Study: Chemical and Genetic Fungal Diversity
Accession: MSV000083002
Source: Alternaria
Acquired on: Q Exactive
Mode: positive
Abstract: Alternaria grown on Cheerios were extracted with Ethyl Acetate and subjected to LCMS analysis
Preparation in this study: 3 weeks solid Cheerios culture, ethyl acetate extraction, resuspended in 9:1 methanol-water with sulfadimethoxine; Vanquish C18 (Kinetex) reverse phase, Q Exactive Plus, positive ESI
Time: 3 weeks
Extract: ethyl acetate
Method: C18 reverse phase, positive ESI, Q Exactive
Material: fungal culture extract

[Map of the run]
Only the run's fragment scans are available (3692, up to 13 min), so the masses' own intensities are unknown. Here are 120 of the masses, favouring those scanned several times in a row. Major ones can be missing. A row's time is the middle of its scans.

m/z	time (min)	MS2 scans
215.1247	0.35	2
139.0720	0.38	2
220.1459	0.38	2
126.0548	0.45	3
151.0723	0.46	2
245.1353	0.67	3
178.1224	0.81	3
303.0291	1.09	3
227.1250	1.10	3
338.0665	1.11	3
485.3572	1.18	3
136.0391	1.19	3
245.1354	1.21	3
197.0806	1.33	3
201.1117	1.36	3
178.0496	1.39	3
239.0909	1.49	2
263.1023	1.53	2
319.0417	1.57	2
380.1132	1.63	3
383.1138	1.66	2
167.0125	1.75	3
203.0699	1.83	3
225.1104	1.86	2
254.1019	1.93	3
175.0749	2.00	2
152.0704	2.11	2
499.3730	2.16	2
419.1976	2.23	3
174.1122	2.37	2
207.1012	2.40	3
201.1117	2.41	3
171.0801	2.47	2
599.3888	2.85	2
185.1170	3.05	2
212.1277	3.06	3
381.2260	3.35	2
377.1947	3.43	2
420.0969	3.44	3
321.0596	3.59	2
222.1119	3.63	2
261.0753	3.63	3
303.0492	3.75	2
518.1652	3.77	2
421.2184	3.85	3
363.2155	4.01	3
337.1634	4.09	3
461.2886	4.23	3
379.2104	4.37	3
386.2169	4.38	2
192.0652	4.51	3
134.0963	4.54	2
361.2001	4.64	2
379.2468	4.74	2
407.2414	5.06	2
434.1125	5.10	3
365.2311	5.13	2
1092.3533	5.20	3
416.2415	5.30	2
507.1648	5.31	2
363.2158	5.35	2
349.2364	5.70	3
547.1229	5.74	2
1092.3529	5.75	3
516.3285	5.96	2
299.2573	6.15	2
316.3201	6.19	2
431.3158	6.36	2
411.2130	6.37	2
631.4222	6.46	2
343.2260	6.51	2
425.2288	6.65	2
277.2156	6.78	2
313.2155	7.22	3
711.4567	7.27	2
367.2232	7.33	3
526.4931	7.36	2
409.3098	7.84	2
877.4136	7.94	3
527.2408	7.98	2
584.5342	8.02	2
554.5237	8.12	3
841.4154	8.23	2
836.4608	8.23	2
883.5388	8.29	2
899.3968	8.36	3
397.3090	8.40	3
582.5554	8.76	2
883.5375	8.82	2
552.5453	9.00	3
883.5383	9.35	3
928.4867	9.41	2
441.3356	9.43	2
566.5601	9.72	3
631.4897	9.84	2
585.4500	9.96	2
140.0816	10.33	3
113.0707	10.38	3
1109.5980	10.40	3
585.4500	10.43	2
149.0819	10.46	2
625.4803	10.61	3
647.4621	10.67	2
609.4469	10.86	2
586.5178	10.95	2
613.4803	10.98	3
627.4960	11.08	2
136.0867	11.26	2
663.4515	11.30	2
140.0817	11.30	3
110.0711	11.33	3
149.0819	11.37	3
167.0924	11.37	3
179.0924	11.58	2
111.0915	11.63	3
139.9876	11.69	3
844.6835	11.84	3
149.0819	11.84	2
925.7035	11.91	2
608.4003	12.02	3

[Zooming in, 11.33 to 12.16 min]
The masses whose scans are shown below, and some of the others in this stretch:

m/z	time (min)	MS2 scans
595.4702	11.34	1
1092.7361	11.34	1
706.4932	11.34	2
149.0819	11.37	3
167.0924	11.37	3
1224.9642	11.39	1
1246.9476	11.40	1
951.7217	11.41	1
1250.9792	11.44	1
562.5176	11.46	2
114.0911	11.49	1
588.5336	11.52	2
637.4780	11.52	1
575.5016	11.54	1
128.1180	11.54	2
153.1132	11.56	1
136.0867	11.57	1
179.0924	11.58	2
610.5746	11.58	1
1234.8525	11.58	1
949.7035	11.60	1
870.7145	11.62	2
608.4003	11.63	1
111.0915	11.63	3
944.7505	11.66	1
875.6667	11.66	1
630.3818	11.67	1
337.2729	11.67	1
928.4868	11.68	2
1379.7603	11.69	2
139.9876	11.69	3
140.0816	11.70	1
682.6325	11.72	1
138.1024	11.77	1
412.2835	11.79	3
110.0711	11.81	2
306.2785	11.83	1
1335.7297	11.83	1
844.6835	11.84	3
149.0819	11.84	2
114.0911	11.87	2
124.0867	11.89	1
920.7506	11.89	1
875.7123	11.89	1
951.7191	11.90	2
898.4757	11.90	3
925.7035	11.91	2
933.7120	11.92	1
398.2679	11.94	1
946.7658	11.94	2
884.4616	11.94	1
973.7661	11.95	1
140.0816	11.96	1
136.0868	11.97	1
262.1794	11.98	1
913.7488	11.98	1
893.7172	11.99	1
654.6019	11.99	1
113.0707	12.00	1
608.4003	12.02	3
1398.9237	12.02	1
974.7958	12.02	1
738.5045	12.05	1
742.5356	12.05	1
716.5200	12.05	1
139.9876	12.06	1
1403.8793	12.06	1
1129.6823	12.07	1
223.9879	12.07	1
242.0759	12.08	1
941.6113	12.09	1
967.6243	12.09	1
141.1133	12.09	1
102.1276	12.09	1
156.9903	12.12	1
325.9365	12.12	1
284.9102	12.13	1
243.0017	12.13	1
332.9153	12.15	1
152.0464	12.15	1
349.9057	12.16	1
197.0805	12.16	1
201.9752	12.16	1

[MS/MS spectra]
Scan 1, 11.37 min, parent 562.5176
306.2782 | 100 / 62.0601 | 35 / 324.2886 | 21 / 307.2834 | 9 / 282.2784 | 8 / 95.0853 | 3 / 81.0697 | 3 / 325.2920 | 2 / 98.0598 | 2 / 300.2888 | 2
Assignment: Fragment formulas: 324.2886 C20H38NO2+, 306.2782 C20H36NO+, 282.2784 C18H36NO+, 62.0601 C2H8NO+. Likely formula C36H67NO3 ([M+H]+, ion C36H68NO3+). Confidence 0.78. Likely class: Fatty Acyls.
Structure candidates for C36H67NO3 [M+H]+, most likely first:
- CCCCCC=CCC=CCCCCCCCC(=O)NCCOC(=O)CCCCCCCCCCCCCCC (in silico) 0.15
- N-hexadecanoyl-N-(2-hydroxyethyl)octadeca-9,12-dienamide, CCCCCC=CCC=CCCCCCCCC(=O)N(CCO)C(=O)CCCCCCCCCCCCCCC 0.07
- 2-(hexadecanoylamino)ethyl (9Z,12Z)-octadeca-9,12-dienoate, CCCCCC=CCC=CCCCCCCCC(=O)OCCNC(=O)CCCCCCCCCCCCCCC 0.06
- other 0.72

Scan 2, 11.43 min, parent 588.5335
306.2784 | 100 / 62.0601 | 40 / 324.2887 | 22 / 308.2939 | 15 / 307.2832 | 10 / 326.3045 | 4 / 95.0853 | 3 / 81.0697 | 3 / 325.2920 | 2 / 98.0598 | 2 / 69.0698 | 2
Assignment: Assigned ions: 324.2887 C20H38NO2+, 306.2784 C20H36NO+, 95.0853 C7H11+. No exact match. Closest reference: Cer 36:2;O2 ([M+H-H2O]+ 546.5245), shifted by +42.0106 (+C2H2O). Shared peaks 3, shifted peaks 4. That gives C38H70NO3+. The link is tentative.

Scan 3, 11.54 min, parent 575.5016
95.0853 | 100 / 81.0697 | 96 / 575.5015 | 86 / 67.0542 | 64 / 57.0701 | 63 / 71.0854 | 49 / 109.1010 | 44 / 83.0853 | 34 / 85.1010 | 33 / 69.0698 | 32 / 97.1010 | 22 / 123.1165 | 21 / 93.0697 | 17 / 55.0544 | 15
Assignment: Fragments: 95.0853 C7H11+, 81.0697 C6H9+, 67.0542 C5H7+. Likely formula C37H68O5 ([M+H-H2O]+, ion C37H67O4+). Confidence 0.95. Likely class: Glycerolipids.

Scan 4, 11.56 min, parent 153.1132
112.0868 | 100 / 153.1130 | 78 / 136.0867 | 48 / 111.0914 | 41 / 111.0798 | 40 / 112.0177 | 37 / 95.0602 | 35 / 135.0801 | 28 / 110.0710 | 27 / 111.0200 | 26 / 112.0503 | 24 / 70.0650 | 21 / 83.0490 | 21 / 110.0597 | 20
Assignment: Fragment formulas: 136.0867 C7H10N3+, 112.0868 C5H10N3+, 111.0914 C6H11N2+, 95.0602 C5H7N2+. The ion is C7H13N4+. Confidence 0.97.

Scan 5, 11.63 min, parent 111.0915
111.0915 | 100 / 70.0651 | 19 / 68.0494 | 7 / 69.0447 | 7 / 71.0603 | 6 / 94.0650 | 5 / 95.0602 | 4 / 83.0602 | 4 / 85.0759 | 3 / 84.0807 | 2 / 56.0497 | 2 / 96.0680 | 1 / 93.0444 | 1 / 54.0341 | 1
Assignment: Assigned product ions: 71.0603 C3H7N2+, 70.0651 C4H8N+, 69.0447 C3H5N2+, 68.0494 C4H6N+. The ion is C6H11N2+. Confidence 1.00.

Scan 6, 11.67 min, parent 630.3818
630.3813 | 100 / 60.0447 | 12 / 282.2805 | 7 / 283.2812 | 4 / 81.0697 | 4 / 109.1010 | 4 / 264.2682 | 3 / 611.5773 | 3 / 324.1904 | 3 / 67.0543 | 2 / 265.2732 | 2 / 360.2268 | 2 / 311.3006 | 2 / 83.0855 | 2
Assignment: Likely formula C31H53N5O7 ([M+Na]+, ion C31H53N5NaO7+). Confidence 0.93. Likely class: Peptidomimetics. This ion alone may not settle the call.

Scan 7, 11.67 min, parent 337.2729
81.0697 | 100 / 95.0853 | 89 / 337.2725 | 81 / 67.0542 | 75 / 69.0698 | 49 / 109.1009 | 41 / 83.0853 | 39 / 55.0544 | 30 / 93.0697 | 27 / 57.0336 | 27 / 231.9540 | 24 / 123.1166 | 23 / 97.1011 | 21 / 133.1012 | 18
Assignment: Peaks explained: 109.1009 C8H13+, 95.0853 C7H11+, 83.0853 C6H11+, 81.0697 C6H9+, 69.0698 C5H9+, 67.0542 C5H7+. The ion is C21H37O3+. Confidence 1.00.

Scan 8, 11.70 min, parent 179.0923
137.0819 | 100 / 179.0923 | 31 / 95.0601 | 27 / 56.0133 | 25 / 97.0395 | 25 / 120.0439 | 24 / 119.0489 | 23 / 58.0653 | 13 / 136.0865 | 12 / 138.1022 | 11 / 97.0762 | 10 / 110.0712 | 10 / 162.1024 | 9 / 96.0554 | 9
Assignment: Fragments: 137.0819 C6H9N4+, 120.0439 C7H6NO+, 97.0395 C4H5N2O+, 95.0601 C5H7N2+, 58.0653 C3H8N+, 56.0133 C2H2NO+. The ion is C8H11N4O+. Confidence 0.97.

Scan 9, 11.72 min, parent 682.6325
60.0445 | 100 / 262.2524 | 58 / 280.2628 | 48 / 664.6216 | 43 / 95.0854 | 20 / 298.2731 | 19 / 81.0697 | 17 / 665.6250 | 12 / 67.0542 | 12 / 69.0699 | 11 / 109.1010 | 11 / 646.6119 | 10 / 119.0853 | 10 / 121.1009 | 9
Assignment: Peaks explained: 262.2524 C18H32N+, 60.0445 C2H6NO+. The ion is C42H84NO5+. Confidence 1.00.

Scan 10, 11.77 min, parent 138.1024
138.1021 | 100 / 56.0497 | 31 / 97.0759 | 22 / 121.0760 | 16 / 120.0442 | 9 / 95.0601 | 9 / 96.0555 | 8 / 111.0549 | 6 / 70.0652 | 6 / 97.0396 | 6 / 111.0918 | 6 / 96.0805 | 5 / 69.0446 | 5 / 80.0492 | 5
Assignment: Fragments: 121.0760 C7H9N2+, 97.0759 C5H9N2+, 56.0497 C3H6N+. The ion is C7H12N3+. Confidence 0.99.

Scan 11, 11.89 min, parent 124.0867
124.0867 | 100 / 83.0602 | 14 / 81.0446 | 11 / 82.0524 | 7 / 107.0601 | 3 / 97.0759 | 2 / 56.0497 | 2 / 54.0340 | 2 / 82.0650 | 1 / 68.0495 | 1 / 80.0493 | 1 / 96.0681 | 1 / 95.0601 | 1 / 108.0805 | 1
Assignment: Fragments: 107.0601 C6H7N2+, 97.0759 C5H9N2+, 83.0602 C4H7N2+, 81.0446 C4H5N2+, 56.0497 C3H6N+, 54.0340 C3H4N+. The ion is C6H10N3+. Confidence 1.00.

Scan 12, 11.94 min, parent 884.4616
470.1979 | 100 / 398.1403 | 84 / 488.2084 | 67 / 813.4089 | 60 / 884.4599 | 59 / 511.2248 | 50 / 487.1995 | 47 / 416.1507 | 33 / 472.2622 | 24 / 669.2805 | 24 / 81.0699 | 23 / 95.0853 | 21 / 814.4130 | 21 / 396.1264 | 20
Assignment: By mass alone: 95.0853 C7H11+, 81.0699 C6H9+. No confident formula. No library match.

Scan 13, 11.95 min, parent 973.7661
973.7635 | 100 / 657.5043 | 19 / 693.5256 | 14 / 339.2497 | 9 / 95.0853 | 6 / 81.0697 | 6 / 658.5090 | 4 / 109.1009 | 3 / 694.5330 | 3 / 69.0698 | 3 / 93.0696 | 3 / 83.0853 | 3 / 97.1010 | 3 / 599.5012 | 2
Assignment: Assigned ions: 693.5256 C39H74NaO8+, 657.5043 C39H70NaO6+, 339.2497 C18H36NaO4+, 109.1009 C8H13+, 95.0853 C7H11+, 81.0697 C6H9+. Tentative composition C57H106NaO10+.

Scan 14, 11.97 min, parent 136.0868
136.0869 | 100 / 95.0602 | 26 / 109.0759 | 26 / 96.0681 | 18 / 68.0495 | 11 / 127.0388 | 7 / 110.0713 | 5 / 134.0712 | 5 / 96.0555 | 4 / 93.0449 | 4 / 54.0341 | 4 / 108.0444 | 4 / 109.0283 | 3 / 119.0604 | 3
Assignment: Fragments: 109.0759 C6H9N2+, 95.0602 C5H7N2+. The ion is C7H10N3+. Confidence 1.00.

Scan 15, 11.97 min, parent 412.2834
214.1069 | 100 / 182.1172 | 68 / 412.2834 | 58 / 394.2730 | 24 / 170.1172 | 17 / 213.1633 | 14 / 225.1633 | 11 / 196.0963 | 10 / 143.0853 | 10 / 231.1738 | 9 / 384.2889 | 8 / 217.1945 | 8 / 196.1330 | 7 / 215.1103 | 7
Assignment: Mass differences fit H2O to 394.2730. Fragment formulas: 394.2730 C26H36NO2+, 225.1633 C17H21+, 213.1633 C16H21+, 196.0963 C10H14NO3+, 182.1172 C10H16NO2+, 170.1172 C9H16NO2+. The ion is C26H38NO3+. Confidence 0.99.

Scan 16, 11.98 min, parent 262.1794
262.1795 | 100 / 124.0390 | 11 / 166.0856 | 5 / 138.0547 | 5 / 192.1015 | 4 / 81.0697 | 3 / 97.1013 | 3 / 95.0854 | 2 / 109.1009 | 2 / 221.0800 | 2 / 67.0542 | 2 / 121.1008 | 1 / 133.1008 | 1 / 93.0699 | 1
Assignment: Likely formula C16H23NO2 ([M+H]+, ion C16H24NO2+). Confidence 0.89.
Structure candidates for C16H23NO2 [M+H]+, most likely first:
- deoxy-PF1140, CC1CC(C)C2c3c(ccnc3O)OC(C)C2(C)C1 0.04
- C=CC1(C)CC(C)CC(C)C1c1c(O)cc[nH]c1=O 0.04
- CCC1CC(CC)C2C3CC(c4c(O)[nH]c(O)c43)C12 0.03
- other 0.89

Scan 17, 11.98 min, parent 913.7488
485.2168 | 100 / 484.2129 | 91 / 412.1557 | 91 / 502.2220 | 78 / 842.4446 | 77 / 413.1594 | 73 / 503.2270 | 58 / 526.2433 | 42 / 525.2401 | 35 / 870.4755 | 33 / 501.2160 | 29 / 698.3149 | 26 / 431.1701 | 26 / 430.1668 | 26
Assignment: Tentative composition C57H101O8+. This ion alone may not settle the call.

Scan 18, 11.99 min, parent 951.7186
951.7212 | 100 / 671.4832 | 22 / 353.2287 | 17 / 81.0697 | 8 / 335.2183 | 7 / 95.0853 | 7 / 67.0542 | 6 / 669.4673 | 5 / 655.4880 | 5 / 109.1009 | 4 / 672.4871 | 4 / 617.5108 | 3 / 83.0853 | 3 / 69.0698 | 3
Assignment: Peaks explained: 671.4832 C39H68NaO7+, 353.2287 C18H34NaO5+. Tentative composition C57H100NaO9+.

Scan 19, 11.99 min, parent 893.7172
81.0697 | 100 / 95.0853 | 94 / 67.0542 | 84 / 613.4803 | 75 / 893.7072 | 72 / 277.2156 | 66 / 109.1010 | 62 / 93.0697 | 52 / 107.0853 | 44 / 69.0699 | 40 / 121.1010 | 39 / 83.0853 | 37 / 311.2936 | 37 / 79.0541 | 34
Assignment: Fragment formulas: 277.2156 C18H29O2+, 109.1010 C8H13+, 95.0853 C7H11+, 93.0697 C7H9+, 81.0697 C6H9+, 67.0542 C5H7+. Tentative composition C55H98NaO7+.

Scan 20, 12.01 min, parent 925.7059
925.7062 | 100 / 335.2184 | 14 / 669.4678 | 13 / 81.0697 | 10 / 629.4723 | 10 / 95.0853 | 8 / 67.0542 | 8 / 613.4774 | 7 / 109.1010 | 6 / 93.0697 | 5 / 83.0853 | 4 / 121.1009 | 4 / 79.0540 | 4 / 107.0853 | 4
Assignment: Assigned ions: 669.4678 C39H66NaO7+, 629.4723 C37H66NaO6+, 335.2184 C18H32NaO4+, 95.0853 C7H11+, 81.0697 C6H9+, 67.0542 C5H7+. Tentative composition C55H98NaO9+. Confidence 0.57.

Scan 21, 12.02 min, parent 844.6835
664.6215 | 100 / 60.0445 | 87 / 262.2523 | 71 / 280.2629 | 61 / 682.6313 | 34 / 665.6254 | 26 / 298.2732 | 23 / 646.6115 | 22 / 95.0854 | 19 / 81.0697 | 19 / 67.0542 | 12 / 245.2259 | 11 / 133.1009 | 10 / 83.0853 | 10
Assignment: Mass differences fit C6H10O5 to 682.6313, C6H12O6 to 664.6215. Assigned product ions: 682.6313 C42H84NO5+, 664.6215 C42H82NO4+, 298.2732 C18H36NO2+, 280.2629 C18H34NO+, 262.2523 C18H32N+, 60.0445 C2H6NO+. Tentatively the lipid HexCer 42:1;O4 (C48H93NO10, [M+H]+). Confidence 0.63.

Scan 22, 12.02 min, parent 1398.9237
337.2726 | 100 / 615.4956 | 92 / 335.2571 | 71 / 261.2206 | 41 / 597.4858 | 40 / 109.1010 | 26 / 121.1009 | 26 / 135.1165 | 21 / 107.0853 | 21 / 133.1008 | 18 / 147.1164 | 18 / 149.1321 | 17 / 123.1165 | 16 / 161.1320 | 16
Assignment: By mass alone: 147.1164 C11H15+, 135.1165 C10H15+, 133.1008 C10H13+, 109.1010 C8H13+, 107.0853 C8H11+. No confident formula. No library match.

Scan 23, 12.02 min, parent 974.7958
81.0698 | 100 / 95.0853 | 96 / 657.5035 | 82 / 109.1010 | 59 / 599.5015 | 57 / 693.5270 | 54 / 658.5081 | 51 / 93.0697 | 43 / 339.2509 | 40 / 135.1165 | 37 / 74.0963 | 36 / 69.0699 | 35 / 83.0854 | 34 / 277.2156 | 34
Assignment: By mass alone: 135.1165 C10H15+, 109.1010 C8H13+, 95.0853 C7H11+, 93.0697 C7H9+, 81.0698 C6H9+. No confident formula. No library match.

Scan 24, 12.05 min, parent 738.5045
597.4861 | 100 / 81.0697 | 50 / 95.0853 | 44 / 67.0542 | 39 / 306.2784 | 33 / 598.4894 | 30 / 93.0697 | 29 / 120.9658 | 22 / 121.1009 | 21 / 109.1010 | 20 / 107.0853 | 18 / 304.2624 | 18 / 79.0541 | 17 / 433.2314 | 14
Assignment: Mass differences fit C2H8NO4P to 597.4861. Likely the lipid PE 34:2 (C39H74NO8P, [M+Na]+). This ion alone may not settle the call. Confidence 0.79.

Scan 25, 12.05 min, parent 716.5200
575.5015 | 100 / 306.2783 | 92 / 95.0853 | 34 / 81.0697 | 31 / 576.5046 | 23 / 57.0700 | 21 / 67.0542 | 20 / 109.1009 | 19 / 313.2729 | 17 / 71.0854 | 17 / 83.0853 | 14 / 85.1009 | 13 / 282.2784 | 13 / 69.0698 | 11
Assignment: Appears at about the same time as scan 24, and together they fit one molecule, C39H74NO8P, as [M+Na]+ there and [M+H]+ here. Fragments: 575.5015 C37H67O4+, 306.2783 C20H36NO+, 95.0853 C7H11+, 81.0697 C6H9+, 67.0542 C5H7+, 57.0700 C4H9+. Fragments are those of a phosphatidylethanolamine. Mass fits PE 34:2, C39H74NO8P, as [M+H]+.

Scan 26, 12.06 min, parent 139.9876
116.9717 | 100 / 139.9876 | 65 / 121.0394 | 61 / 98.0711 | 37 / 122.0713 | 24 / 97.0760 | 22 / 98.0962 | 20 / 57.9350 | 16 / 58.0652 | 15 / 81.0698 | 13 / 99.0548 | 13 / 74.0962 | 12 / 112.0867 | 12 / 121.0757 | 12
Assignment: Likely inorganic or metal-containing ion. This scan alone may not settle the call. Confidence 0.78.

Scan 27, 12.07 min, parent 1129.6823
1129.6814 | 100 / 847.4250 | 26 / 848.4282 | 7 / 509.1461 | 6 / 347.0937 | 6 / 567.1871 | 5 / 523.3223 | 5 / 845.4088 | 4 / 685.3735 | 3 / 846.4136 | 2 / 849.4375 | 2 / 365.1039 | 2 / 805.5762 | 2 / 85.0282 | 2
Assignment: By mass alone: 85.0282 C4H5O2+. No confident formula. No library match.

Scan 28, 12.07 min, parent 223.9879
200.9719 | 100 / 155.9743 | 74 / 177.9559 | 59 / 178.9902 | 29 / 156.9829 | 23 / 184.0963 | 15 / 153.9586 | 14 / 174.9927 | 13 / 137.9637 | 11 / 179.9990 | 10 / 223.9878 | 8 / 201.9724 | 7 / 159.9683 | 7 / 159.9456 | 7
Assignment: Likely inorganic or metal-containing ion. Confidence 0.80.

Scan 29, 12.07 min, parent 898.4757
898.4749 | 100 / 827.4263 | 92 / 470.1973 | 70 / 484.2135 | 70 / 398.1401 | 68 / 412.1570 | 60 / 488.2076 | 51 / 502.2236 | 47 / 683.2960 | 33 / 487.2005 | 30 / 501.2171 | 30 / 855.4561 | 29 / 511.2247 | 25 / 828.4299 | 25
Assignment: No confident formula. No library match.

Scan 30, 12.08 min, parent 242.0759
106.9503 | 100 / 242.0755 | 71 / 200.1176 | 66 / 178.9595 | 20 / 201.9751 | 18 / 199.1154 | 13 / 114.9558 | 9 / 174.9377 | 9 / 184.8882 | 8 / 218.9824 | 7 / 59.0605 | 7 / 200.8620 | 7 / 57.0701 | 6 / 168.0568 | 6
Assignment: By mass alone: 59.0605 C2H7N2+, 57.0701 C4H9+. No confident formula. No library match.

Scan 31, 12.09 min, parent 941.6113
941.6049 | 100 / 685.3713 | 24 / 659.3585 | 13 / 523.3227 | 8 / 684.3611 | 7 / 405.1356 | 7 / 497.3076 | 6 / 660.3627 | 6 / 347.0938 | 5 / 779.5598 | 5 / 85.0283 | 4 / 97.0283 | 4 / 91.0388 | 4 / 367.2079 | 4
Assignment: Mass differences fit C6H10O5 to 779.5598. By mass alone: 97.0283 C5H5O2+, 91.0388 C3H7O3+, 85.0283 C4H5O2+. No confident formula. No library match.

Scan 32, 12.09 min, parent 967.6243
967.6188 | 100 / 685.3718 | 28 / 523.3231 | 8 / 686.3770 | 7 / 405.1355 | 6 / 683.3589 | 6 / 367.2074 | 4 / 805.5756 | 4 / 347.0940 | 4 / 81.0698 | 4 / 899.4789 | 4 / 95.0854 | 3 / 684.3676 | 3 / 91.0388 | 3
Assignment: By mass alone: 95.0854 C7H11+, 91.0388 C3H7O3+, 81.0698 C6H9+. No confident formula. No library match.

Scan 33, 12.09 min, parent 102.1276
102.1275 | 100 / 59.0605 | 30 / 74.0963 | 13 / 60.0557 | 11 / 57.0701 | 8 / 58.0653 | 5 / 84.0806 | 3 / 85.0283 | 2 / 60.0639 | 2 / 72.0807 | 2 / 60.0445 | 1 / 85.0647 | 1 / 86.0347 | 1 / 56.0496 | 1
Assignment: Mass differences fit C2H4 to 74.0963, C2H7N to 57.0701. Fragment formulas: 74.0963 C4H12N+, 72.0807 C4H10N+, 58.0653 C3H8N+, 57.0701 C4H9+. The ion is C6H16N+.

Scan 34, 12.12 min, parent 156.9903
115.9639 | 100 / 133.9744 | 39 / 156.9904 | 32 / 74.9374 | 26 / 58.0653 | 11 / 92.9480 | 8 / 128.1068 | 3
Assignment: Likely inorganic or metal-containing ion. Confidence 0.80.

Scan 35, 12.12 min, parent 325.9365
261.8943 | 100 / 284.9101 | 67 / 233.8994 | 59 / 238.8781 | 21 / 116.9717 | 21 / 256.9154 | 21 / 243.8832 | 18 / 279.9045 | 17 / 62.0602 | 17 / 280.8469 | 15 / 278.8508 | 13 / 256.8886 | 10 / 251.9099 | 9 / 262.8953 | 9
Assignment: Likely inorganic or metal-containing ion. Confidence 0.80.

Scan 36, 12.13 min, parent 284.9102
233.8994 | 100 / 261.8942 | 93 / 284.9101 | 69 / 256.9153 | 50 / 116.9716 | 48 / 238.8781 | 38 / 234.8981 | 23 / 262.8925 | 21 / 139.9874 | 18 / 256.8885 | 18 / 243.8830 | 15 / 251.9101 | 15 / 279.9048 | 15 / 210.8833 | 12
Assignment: Likely inorganic or metal-containing ion. Confidence 0.80.

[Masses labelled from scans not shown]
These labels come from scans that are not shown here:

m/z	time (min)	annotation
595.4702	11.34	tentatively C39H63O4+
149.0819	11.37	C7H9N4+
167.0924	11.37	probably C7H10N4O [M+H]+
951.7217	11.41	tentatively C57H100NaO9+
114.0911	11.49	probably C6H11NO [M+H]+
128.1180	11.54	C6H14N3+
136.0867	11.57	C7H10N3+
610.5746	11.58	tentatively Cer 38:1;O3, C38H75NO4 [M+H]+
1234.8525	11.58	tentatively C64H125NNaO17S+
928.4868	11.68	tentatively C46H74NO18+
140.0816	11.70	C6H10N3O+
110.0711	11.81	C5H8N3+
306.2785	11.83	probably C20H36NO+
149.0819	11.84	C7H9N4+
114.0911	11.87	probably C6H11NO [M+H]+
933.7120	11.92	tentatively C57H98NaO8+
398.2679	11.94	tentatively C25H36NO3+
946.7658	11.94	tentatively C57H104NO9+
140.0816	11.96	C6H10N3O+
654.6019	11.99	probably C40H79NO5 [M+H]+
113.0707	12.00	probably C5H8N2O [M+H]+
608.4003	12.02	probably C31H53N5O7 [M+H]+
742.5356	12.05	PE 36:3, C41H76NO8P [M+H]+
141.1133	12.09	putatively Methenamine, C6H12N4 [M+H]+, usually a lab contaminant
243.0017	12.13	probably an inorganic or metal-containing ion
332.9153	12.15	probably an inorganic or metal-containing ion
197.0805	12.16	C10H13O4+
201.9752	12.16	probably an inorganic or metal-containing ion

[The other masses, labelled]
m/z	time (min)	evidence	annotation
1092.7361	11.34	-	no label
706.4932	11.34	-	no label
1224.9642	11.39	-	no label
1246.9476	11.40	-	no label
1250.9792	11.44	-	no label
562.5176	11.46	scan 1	probably C36H67NO3 [M+H]+
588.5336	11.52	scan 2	C38H70NO3+
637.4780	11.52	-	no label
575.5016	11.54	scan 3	probably C37H68O5 [M+H-H2O]+
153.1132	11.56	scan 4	C7H13N4+
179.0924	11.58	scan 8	C8H11N4O+
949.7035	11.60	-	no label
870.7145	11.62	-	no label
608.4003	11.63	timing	probably [M+H]+ of the molecule that gives 630.3818 (C31H53N5O7)
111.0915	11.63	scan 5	C6H11N2+
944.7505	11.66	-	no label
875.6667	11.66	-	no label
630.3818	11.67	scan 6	probably C31H53N5O7 [M+Na]+
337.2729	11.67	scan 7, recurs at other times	C21H37O3+ (perhaps background, or a peak's tail)
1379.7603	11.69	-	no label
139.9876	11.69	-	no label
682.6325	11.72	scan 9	C42H84NO5+
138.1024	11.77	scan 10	C7H12N3+
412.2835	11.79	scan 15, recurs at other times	C26H38NO3+ (perhaps background, or a peak's tail)
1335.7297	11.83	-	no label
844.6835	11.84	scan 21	tentatively HexCer 42:1;O4, C48H93NO10 [M+H]+
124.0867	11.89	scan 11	C6H10N3+
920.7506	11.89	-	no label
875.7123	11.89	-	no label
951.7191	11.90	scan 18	tentatively C57H100NaO9+
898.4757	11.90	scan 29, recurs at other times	no label (perhaps background, or a peak's tail)
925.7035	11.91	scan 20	tentatively C55H98NaO9+
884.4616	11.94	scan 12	no label
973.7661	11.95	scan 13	tentatively C57H106NaO10+
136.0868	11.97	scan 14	C7H10N3+
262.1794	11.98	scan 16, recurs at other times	probably C16H23NO2 [M+H]+ (perhaps background, or a peak's tail)
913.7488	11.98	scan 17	tentatively C57H101O8+
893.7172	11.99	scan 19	tentatively C55H98NaO7+
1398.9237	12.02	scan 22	no label
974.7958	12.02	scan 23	no label
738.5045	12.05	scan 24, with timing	probably [M+Na]+ of the molecule that gives 716.5200 (PE 34:2)
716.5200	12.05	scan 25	PE 34:2, C39H74NO8P [M+H]+
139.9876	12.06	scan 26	probably an inorganic or metal-containing ion
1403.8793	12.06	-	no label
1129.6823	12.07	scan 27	no label
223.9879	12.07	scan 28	probably an inorganic or metal-containing ion
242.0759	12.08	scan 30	no label
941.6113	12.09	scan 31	no label
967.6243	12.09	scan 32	no label
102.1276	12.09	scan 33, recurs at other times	probably C6H16N+ (perhaps background, or a peak's tail)
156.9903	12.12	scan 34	probably an inorganic or metal-containing ion
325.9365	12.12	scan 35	probably an inorganic or metal-containing ion
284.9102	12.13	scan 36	probably an inorganic or metal-containing ion
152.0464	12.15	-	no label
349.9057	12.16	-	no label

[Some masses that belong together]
- At 11.67 min, 2 masses probably come from one molecule, C31H53N5O7: 630.3818 [M+Na]+ and 608.4003 [M+H]+.
- At 12.05 min, 2 masses probably come from one molecule, PE 34:2 (C39H74NO8P): 716.5200 [M+H]+ and 738.5045 [M+Na]+.